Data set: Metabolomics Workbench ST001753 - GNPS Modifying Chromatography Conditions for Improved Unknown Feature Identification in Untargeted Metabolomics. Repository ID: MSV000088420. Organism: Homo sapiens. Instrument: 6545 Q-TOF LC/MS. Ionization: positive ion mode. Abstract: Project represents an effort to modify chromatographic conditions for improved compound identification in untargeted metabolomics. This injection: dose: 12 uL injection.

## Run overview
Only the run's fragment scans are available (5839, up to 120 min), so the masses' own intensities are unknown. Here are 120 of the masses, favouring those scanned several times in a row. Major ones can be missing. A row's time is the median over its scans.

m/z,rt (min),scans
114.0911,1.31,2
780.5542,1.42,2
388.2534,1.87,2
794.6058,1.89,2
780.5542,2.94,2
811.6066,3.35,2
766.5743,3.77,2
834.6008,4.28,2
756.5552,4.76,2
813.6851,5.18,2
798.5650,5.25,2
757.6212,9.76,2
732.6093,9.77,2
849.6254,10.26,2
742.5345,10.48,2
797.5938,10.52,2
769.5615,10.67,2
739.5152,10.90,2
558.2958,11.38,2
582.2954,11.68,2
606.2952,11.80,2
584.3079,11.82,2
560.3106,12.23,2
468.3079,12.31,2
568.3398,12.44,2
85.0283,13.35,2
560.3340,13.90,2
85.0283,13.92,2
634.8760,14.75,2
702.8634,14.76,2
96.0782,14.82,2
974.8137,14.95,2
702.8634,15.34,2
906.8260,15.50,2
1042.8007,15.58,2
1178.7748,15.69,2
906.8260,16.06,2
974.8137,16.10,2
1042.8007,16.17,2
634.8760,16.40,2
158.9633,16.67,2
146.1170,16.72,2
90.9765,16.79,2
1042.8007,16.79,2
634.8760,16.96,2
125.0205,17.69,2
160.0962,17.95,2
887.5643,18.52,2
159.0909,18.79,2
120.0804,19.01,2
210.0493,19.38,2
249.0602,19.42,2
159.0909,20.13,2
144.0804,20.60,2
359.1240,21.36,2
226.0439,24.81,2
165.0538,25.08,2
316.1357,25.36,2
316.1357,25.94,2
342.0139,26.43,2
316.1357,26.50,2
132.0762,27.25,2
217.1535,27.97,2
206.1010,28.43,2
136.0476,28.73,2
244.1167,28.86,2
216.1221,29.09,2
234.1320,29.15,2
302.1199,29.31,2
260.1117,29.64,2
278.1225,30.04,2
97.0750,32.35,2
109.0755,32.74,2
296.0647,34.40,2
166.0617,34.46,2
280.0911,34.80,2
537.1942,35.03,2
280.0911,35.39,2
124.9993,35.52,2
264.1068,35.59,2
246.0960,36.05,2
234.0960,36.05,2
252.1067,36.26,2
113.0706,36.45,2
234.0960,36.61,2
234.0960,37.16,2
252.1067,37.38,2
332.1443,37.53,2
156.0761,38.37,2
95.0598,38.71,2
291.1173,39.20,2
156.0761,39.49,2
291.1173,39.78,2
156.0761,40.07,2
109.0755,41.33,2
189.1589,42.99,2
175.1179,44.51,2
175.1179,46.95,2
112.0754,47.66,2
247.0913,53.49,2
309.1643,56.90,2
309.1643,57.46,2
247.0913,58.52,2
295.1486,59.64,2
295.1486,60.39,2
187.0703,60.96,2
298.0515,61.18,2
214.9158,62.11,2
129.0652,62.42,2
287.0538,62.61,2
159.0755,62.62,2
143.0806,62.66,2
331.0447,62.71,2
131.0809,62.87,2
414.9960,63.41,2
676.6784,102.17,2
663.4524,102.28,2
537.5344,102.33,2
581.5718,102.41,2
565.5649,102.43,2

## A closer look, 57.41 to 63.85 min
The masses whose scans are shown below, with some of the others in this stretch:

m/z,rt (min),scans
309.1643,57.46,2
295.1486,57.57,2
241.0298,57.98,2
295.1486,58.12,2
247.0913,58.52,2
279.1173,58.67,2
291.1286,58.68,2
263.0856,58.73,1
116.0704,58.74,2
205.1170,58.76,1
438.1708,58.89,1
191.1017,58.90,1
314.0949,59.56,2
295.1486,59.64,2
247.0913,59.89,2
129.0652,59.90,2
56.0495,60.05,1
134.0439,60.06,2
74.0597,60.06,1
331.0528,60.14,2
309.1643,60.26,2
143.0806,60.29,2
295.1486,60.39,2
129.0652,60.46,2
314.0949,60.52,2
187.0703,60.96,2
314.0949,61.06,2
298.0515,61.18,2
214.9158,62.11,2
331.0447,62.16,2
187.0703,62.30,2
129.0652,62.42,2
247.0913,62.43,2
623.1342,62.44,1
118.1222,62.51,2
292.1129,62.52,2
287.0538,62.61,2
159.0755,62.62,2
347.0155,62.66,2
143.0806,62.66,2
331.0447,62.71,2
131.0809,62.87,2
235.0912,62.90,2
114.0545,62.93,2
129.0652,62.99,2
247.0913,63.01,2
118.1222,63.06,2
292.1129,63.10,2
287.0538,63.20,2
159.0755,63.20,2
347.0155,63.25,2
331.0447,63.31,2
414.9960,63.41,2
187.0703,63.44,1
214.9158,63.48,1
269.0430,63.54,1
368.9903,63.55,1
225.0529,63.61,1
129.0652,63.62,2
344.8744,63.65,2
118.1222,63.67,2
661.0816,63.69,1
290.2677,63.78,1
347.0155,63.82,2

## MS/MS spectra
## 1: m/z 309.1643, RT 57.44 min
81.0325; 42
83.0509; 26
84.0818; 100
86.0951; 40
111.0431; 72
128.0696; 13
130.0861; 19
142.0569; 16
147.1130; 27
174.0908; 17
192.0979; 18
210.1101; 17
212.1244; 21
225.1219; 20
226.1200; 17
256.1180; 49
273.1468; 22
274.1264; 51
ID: Likely formula C12H24N2O7 ([M+H]+, ion C12H25N2O7+). (p = 0.94).
Possible structures for C12H24N2O7 [M+H]+ (probability):
  fructosyl-lysine, NC(CCCCNCC(=O)C(O)C(O)C(O)CO)C(=O)O, p=0.27
  NCCCCC(NCC1(O)OC(CO)C(O)C1O)C(=O)O, p=0.06
  NC(CCCCNC1(CO)OC(CO)C(O)C1O)C(=O)O, p=0.04
  NC(CCCCNCC1(O)OCC(O)C(O)C1O)C(=O)O, p=0.04
  NCCCCC(NCC(=O)C(O)C(O)C(O)CO)C(=O)O, p=0.03
  something else, p=0.56
Assigned peaks:
  274.1264: C12H20NO6+
  256.1180: C12H18NO5+
  225.1219: C11H17N2O3+
  174.0908: C11H12NO+
  147.1130: C6H15N2O2+
  130.0861: C6H12NO2+
  128.0696: C6H10NO2+
  111.0431: C6H7O2+
  86.0951: C5H12N+
  84.0818: C5H10N+
  81.0325: C5H5O+

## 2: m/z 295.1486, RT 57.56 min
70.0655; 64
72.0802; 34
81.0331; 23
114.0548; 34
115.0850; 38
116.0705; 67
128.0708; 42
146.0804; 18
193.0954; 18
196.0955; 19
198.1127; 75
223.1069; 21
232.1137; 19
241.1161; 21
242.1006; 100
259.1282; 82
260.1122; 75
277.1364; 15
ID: Likely formula C11H22N2O7 ([M+H]+, ion C11H23N2O7+). (p = 0.97). Likely class: Carboxylic acids and derivatives.
Possible structures for C11H22N2O7 [M+H]+ (probability):
  NCCCC(NCC(=O)C(O)C(O)C(O)CO)C(=O)O, p=0.18
  NC(CCCNCC(=O)C(O)C(O)C(O)CO)C(=O)O (in silico), p=0.08
  something else, p=0.74
Assigned peaks:
  260.1122: C11H18NO6+
  259.1282: C11H19N2O5+
  242.1006: C11H16NO5+
  223.1069: C11H15N2O3+
  198.1127: C10H16NO3+
  196.0955: C10H14NO3+
  193.0954: C10H13N2O2+
  146.0804: C6H12NO3+
  128.0708: C6H10NO2+
  116.0705: C5H10NO2+
  114.0548: C5H8NO2+
  81.0331: C5H5O+
  72.0802: C4H10N+
  70.0655: C4H8N+

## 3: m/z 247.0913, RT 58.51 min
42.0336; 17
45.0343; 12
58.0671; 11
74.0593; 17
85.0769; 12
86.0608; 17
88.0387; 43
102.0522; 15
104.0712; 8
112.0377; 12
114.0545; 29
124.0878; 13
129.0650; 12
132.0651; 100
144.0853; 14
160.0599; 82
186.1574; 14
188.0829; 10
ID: The ion is C9H15N2O6+. (p = 1.00). Likely class: Carboxylic acids and derivatives.
Possible structures (probability):
  O=C(O)CN(CO)CCN(CC(=O)O)CC(=O)O as [M+H-H2O]+, p=0.17
  C=[N+](CCN(CC(=O)O)CC(=O)O)CC(=O)O as [M]+, p=0.06
  something else, p=0.77
Assigned peaks:
  160.0599: C6H10NO4+
  132.0651: C5H10NO3+
  129.0650: C5H9N2O2+
  114.0545: C5H8NO2+
  104.0712: C4H10NO2+
  88.0387: C3H6NO2+
  86.0608: C4H8NO+
  85.0769: C4H9N2+
  74.0593: C3H8NO+
  45.0343: C2H5O+
  42.0336: C2H4N+

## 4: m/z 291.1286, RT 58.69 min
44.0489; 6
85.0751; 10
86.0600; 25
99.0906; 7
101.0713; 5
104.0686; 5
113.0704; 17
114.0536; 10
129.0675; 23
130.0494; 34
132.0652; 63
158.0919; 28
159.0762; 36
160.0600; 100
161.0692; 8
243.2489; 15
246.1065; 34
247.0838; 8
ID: Likely formula C10H18N4O6 ([M+H]+, ion C10H19N4O6+). (p = 0.98). Likely class: Carboxylic acids and derivatives.
Possible structures for C10H18N4O6 [M+H]+ (probability):
  NC(=O)CN(CCN(CC(=O)O)CC(=O)O)CC(N)=O, p=0.50
  NC(=O)CN(CCN(CC(N)=O)CC(=O)O)CC(=O)O, p=0.15
  NC(=O)CN(CCN(CNC=O)CC(=O)O)COC=O, p=0.04
  something else, p=0.31
Assigned peaks:
  246.1065: C9H16N3O5+
  160.0600: C6H10NO4+
  159.0762: C6H11N2O3+
  158.0919: C6H12N3O2+
  132.0652: C5H10NO3+
  130.0494: C5H8NO3+
  113.0704: C5H9N2O+
  101.0713: C4H9N2O+
  99.0906: C5H11N2+
  86.0600: C4H8NO+
  85.0751: C4H9N2+
  44.0489: C2H6N+

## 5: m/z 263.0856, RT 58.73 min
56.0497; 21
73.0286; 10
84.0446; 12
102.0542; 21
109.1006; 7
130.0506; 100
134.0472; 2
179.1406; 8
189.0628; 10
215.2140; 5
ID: Likely formula C9H14N2O7 ([M+H]+, ion C9H15N2O7+). (p = 0.93). Likely class: Carboxylic acids and derivatives.
Possible structures for C9H14N2O7 [M+H]+ (probability):
  O=CN(CCN(CC(=O)O)CC(=O)O)CC(=O)O (in silico), p=0.21
  something else, p=0.79
Assigned peaks:
  130.0506: C5H8NO3+
  109.1006: C8H13+
  102.0542: C4H8NO2+
  84.0446: C4H6NO+
  73.0286: C3H5O2+
  56.0497: C3H6N+

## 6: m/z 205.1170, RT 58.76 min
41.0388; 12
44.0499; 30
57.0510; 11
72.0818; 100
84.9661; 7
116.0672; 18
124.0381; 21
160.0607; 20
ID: Likely formula C8H16N2O4 ([M+H]+, ion C8H17N2O4+). (p = 0.95). Likely class: Carboxylic acids and derivatives.
Assigned peaks:
  160.0607: C6H10NO4+
  124.0381: C6H6NO2+
  72.0818: C4H10N+
  44.0499: C2H6N+
  41.0388: C3H5+

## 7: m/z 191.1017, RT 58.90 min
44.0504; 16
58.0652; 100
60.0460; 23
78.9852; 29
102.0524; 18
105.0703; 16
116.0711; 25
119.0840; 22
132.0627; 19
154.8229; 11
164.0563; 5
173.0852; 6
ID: The ion is C7H15N2O4+. (p = 0.92). Likely class: Carboxylic acids and derivatives.
Possible structures for C7H14N2O4 [M+H]+ (probability):
  2-(2-aminobutanoylamino)-3-hydroxypropanoic acid, CCC(N)C(=O)NC(CO)C(=O)O, p=0.16
  something else, p=0.84
Assigned peaks:
  116.0711: C5H10NO2+
  58.0652: C3H8N+
  44.0504: C2H6N+

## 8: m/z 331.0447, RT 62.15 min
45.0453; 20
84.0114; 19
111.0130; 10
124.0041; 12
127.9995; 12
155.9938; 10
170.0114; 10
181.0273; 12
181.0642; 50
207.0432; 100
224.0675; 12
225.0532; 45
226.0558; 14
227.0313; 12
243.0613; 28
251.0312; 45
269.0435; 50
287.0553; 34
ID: Probably not a sample metabolite as such: calcium adduct ion, CaC10H15N2O8+. (p = 0.79)

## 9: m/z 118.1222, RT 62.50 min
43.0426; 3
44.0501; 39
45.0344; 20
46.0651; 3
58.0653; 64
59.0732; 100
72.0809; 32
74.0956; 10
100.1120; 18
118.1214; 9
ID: [M+H]+ of C6H15NO, probably N,N-Diethylethanolamine, CCN(CC)CCO. (p = 0.80). Likely class: Organonitrogen compounds.
Possible structures for C6H15NO [M+H]+ (probability):
  N,N-Diethylethanolamine, CCN(CC)CCO, p=0.80
  something else, p=0.20
Assigned peaks:
  118.1214: C6H16NO+ precursor
  100.1120: C6H14N+
  74.0956: C4H12N+
  72.0809: C4H10N+
  58.0653: C3H8N+
  45.0344: C2H5O+
  44.0501: C2H6N+

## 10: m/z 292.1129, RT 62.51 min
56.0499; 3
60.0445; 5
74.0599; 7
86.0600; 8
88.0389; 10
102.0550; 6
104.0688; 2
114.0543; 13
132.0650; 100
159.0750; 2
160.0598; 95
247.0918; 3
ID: [M+H]+ of C10H17N3O7; best candidate, uncertain: NC(=O)CN(CCN(CC(=O)O)CC(=O)O)CC(=O)O. (p = 0.69). Likely class: Carboxylic acids and derivatives.
Possible structures for C10H17N3O7 [M+H]+ (probability):
  NC(=O)CN(CCN(CC(=O)O)CC(=O)O)CC(=O)O, p=0.69
  something else, p=0.31
Assigned peaks:
  160.0598: C6H10NO4+
  132.0650: C5H10NO3+
  114.0543: C5H8NO2+
  102.0550: C4H8NO2+
  88.0389: C3H6NO2+
  86.0600: C4H8NO+
  74.0599: C3H8NO+
  60.0445: C2H6NO+

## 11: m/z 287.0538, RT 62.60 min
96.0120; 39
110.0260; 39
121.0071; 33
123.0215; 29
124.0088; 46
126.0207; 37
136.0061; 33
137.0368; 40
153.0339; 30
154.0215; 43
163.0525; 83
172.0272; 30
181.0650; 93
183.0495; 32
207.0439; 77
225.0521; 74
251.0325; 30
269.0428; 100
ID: Ion formula probably C15H11O6+. This scan alone may not settle the call. Much of the strong signal is not assigned to this ion.

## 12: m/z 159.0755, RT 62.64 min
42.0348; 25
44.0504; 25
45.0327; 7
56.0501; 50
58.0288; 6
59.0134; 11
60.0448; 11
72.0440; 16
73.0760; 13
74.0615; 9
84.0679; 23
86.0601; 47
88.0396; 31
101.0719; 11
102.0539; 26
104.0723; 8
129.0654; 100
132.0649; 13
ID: Likely formula C6H10N2O3 ([M+H]+, ion C6H11N2O3+). (p = 0.85).
Assigned peaks:
  132.0649: C5H10NO3+
  129.0654: C5H9N2O2+
  102.0539: C4H8NO2+
  101.0719: C4H9N2O+
  88.0396: C3H6NO2+
  86.0601: C4H8NO+
  73.0760: C3H9N2+
  72.0440: C3H6NO+
  60.0448: C2H6NO+
  59.0134: C2H3O2+
  58.0288: C2H4NO+
  56.0501: C3H6N+
  45.0327: C2H5O+
  44.0504: C2H6N+
  42.0348: C2H4N+

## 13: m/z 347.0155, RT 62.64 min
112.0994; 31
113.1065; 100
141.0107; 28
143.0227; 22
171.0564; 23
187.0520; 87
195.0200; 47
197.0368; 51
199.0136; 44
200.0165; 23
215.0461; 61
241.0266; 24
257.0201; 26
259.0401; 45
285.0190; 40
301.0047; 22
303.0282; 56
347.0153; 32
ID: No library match. No formula scored well. Neutral losses: CO2 to 303.0282. Fragments with one fitting formula: 113.1065 C6H13N2+.

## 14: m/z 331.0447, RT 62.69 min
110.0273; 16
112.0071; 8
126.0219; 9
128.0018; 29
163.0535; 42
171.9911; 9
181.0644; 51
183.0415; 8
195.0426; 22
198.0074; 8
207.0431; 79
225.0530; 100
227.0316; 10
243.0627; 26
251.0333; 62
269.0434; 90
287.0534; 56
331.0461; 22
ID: Probably not a sample metabolite as such: calcium adduct ion, CaC10H15N2O8+. (p = 0.79)

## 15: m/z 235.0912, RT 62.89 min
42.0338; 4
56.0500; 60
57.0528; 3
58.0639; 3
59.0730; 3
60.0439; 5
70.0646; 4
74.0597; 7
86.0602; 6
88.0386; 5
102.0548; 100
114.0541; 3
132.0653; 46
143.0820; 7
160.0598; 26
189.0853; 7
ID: [M+H]+ of C8H14N2O6; best candidate, uncertain: Ethylenediaminetriacetic acid, O=C(O)CNCCN(CC(=O)O)CC(=O)O. (p = 0.70). Likely class: Carboxylic acids and derivatives.
Possible structures for C8H14N2O6 [M+H]+ (probability):
  Ethylenediaminetriacetic acid, O=C(O)CNCCN(CC(=O)O)CC(=O)O, p=0.70
  something else, p=0.30
Assigned peaks:
  160.0598: C6H10NO4+
  143.0820: C6H11N2O2+
  132.0653: C5H10NO3+
  102.0548: C4H8NO2+
  88.0386: C3H6NO2+
  86.0602: C4H8NO+
  74.0597: C3H8NO+
  60.0439: C2H6NO+
  56.0500: C3H6N+
  42.0338: C2H4N+

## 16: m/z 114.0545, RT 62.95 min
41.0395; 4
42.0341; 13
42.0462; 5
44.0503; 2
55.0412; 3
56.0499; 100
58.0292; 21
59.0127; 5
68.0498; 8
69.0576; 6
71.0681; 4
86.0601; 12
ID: Likely formula C5H7NO2 ([M+H]+, ion C5H8NO2+). (p = 0.86).
Possible structures for C5H7NO2 [M+H]+ (probability):
  N-Methylsuccinimide, CN1C(=O)CCC1=O, p=0.18
  2-ethylidene-1,3-oxazolidin-4-one, CC=C1NC(=O)CO1, p=0.03
  something else, p=0.79
Assigned peaks:
  86.0601: C4H8NO+
  68.0498: C4H6N+
  59.0127: C2H3O2+
  58.0292: C2H4NO+
  56.0499: C3H6N+
  42.0341: C2H4N+

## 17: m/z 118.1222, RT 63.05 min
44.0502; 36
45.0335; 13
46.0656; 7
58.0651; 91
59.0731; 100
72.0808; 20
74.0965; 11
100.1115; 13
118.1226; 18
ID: [M+H]+ of C6H15NO, probably N,N-Diethylethanolamine, CCN(CC)CCO. (p = 0.80). Likely class: Organonitrogen compounds.
Possible structures for C6H15NO [M+H]+ (probability):
  N,N-Diethylethanolamine, CCN(CC)CCO, p=0.80
  something else, p=0.20
Assigned peaks:
  118.1226: C6H16NO+ precursor
  100.1115: C6H14N+
  74.0965: C4H12N+
  72.0808: C4H10N+
  58.0651: C3H8N+
  46.0656: C2H8N+
  45.0335: C2H5O+
  44.0502: C2H6N+

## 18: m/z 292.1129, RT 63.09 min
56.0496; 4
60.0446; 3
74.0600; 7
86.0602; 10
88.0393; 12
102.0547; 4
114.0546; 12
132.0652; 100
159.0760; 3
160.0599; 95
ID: [M+H]+ of C10H17N3O7; best candidate, uncertain: NC(=O)CN(CCN(CC(=O)O)CC(=O)O)CC(=O)O. (p = 0.69). Likely class: Carboxylic acids and derivatives.
Possible structures for C10H17N3O7 [M+H]+ (probability):
  NC(=O)CN(CCN(CC(=O)O)CC(=O)O)CC(=O)O, p=0.69
  something else, p=0.31
Assigned peaks:
  160.0599: C6H10NO4+
  132.0652: C5H10NO3+
  114.0546: C5H8NO2+
  88.0393: C3H6NO2+
  86.0602: C4H8NO+
  74.0600: C3H8NO+

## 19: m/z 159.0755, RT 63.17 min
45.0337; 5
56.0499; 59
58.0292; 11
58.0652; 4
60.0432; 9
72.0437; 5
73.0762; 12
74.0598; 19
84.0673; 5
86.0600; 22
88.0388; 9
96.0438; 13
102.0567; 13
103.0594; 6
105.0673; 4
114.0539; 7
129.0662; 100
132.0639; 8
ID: Likely formula C6H10N2O3 ([M+H]+, ion C6H11N2O3+). (p = 0.85).
Assigned peaks:
  129.0662: C5H9N2O2+
  114.0539: C5H8NO2+
  96.0438: C5H6NO+
  88.0388: C3H6NO2+
  86.0600: C4H8NO+
  74.0598: C3H8NO+
  73.0762: C3H9N2+
  72.0437: C3H6NO+
  60.0432: C2H6NO+
  58.0652: C3H8N+
  58.0292: C2H4NO+
  56.0499: C3H6N+
  45.0337: C2H5O+

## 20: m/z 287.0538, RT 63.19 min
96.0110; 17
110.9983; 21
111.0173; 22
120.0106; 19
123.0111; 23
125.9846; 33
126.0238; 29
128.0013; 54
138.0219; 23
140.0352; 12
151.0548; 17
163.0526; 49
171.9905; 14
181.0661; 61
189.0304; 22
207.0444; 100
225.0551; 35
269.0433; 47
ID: The ion is C15H11O6+. This scan alone may not settle the call.

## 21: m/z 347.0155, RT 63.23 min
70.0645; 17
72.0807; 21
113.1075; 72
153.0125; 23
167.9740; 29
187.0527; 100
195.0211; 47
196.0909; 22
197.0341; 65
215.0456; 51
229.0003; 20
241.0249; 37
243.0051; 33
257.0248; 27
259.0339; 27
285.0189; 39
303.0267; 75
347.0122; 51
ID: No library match. No formula scored well. Neutral losses: CO2 to 303.0267. Fragments with one fitting formula: 113.1075 C6H13N2+, 72.0807 C4H10N+, 70.0645 C4H8N+. Commonly read as 70.0645 (proline immonium), though other structures fit.

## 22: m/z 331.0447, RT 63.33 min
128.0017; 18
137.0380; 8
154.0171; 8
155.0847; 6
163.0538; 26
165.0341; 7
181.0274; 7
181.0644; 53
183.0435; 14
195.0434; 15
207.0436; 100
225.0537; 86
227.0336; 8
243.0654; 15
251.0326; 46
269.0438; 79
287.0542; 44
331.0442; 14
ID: Probably not a sample metabolite as such: calcium adduct ion, CaC10H15N2O8+. (p = 0.79)

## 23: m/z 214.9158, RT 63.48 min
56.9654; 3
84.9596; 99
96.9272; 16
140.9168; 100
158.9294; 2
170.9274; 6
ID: Reads as inorganic or metal-containing ion. (p = 0.80)

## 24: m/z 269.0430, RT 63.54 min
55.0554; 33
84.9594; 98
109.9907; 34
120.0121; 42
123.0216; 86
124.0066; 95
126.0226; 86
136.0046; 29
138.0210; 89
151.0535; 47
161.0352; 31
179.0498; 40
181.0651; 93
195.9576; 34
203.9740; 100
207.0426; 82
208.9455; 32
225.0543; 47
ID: Probably not a sample metabolite as such: calcium adduct ion, CaC9H13N2O5+. (p = 0.86)

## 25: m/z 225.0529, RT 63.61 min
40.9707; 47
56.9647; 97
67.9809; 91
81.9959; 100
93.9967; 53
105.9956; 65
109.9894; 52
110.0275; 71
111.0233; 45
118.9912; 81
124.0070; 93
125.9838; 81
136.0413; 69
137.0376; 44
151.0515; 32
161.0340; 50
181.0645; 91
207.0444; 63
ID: Probably not a sample metabolite as such: calcium adduct ion, CaC8H13N2O3+. This scan alone may not settle the call. (p = 0.67)

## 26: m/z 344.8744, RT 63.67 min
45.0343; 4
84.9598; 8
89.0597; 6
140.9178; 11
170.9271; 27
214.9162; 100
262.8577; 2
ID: Reads as inorganic or metal-containing ion. (p = 0.80)

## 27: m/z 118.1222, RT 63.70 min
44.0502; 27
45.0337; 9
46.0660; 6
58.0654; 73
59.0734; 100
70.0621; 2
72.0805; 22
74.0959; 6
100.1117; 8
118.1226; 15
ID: [M+H]+ of C6H15NO, probably N,N-Diethylethanolamine, CCN(CC)CCO. (p = 0.80). Likely class: Organonitrogen compounds.
Possible structures for C6H15NO [M+H]+ (probability):
  N,N-Diethylethanolamine, CCN(CC)CCO, p=0.80
  something else, p=0.20
Assigned peaks:
  118.1226: C6H16NO+ precursor
  100.1117: C6H14N+
  74.0959: C4H12N+
  72.0805: C4H10N+
  58.0654: C3H8N+
  46.0660: C2H8N+
  45.0337: C2H5O+
  44.0502: C2H6N+

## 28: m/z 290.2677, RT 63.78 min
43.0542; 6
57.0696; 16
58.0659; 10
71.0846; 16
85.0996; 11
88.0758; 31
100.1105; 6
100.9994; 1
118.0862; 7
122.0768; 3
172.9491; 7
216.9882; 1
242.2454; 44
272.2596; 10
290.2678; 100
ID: The ion is C16H36NO3+. (p = 0.99). Likely class: Organonitrogen compounds.
Possible structures for C16H35NO3 [M+H]+ (probability):
  N,N-bis(2-hydroxyethyl)dodecan-1-amine oxide, CCCCCCCCCCCC[N+]([O-])(CCO)CCO, p=0.52
  something else, p=0.48
Assigned peaks:
  290.2678: C16H36NO3+ precursor
  272.2596: C16H34NO2+
  118.0862: C5H12NO2+
  88.0758: C4H10NO+
  71.0846: C5H11+
  58.0659: C3H8N+
  57.0696: C4H9+
  43.0542: C3H7+

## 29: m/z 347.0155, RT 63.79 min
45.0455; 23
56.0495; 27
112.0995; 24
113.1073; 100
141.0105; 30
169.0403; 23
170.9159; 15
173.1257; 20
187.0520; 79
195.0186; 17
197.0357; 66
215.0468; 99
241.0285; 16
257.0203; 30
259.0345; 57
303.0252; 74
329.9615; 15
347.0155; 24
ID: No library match. No formula scored well. Neutral losses: CO2 to 303.0252. Fragments with one fitting formula: 113.1073 C6H13N2+, 56.0495 C3H6N+.

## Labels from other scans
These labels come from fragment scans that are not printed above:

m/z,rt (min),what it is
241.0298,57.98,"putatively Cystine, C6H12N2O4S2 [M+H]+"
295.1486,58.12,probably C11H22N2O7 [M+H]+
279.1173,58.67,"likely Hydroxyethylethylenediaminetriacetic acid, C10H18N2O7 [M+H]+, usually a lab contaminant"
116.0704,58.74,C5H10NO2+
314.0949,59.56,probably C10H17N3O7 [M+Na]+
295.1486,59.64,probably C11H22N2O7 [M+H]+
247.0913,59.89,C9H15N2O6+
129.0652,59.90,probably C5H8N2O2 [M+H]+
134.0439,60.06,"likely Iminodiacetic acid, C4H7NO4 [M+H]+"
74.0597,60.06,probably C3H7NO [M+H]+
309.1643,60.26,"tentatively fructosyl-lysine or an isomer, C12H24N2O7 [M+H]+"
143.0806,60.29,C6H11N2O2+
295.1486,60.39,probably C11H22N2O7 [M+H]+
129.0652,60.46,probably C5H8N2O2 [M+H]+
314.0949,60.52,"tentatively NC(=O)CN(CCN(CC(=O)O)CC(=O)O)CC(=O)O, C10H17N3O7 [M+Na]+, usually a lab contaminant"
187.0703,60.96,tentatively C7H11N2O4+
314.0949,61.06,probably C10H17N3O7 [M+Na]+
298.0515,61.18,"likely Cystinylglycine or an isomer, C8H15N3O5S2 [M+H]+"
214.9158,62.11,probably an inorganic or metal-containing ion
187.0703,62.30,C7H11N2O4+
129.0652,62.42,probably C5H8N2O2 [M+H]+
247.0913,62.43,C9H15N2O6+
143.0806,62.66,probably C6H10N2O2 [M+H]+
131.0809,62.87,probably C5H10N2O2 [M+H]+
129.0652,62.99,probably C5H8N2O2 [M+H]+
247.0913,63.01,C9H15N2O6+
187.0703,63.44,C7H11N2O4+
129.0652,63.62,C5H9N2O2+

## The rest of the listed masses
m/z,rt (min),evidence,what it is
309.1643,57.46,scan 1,probably C12H24N2O7 [M+H]+
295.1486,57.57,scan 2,probably C11H22N2O7 [M+H]+
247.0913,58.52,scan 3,C9H15N2O6+
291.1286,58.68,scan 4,probably C10H18N4O6 [M+H]+
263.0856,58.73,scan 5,probably C9H14N2O7 [M+H]+
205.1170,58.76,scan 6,probably C8H16N2O4 [M+H]+
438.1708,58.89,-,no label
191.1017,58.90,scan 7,C7H15N2O4+
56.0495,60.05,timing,probably [M+H-H2O]+ of the molecule that gives 74.0597 (C3H7NO)
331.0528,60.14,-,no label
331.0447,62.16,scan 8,probably a calcium adduct ion
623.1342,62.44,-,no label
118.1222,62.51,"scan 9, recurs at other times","likely N,N-Diethylethanolamine, C6H15NO [M+H]+, usually a lab contaminant (perhaps background, or a peak's tail)"
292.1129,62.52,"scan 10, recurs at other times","tentatively NC(=O)CN(CCN(CC(=O)O)CC(=O)O)CC(=O)O, C10H17N3O7 [M+H]+, usually a lab contaminant (perhaps background, or a peak's tail)"
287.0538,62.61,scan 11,tentatively C15H11O6+ (the spectrum may be mixed)
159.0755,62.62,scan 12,probably C6H10N2O3 [M+H]+
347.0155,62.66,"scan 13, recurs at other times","no label (perhaps background, or a peak's tail)"
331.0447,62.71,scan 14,probably a calcium adduct ion
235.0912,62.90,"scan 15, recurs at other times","tentatively Ethylenediaminetriacetic acid, C8H14N2O6 [M+H]+ (perhaps background, or a peak's tail)"
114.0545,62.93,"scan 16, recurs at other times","probably C5H7NO2 [M+H]+ (perhaps background, or a peak's tail)"
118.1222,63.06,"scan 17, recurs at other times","likely N,N-Diethylethanolamine, C6H15NO [M+H]+, usually a lab contaminant (perhaps background, or a peak's tail)"
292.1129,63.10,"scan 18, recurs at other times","tentatively NC(=O)CN(CCN(CC(=O)O)CC(=O)O)CC(=O)O, C10H17N3O7 [M+H]+, usually a lab contaminant (perhaps background, or a peak's tail)"
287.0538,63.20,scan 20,probably C15H11O6+
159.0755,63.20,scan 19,probably C6H10N2O3 [M+H]+
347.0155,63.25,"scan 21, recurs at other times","no label (perhaps background, or a peak's tail)"
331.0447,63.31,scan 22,probably a calcium adduct ion
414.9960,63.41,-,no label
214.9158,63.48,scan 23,probably an inorganic or metal-containing ion
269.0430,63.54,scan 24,probably a calcium adduct ion
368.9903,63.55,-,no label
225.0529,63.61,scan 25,probably a calcium adduct ion
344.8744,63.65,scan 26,probably an inorganic or metal-containing ion
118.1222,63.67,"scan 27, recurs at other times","likely N,N-Diethylethanolamine, C6H15NO [M+H]+, usually a lab contaminant (perhaps background, or a peak's tail)"
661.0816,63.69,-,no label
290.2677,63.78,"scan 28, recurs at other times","C16H36NO3+ (perhaps background, or a peak's tail)"
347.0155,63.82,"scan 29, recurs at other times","no label (perhaps background, or a peak's tail)"

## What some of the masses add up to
- At 60.06 min, 2 masses probably come from one molecule, C3H7NO: 74.0597 [M+H]+ and 56.0495 [M+H-H2O]+.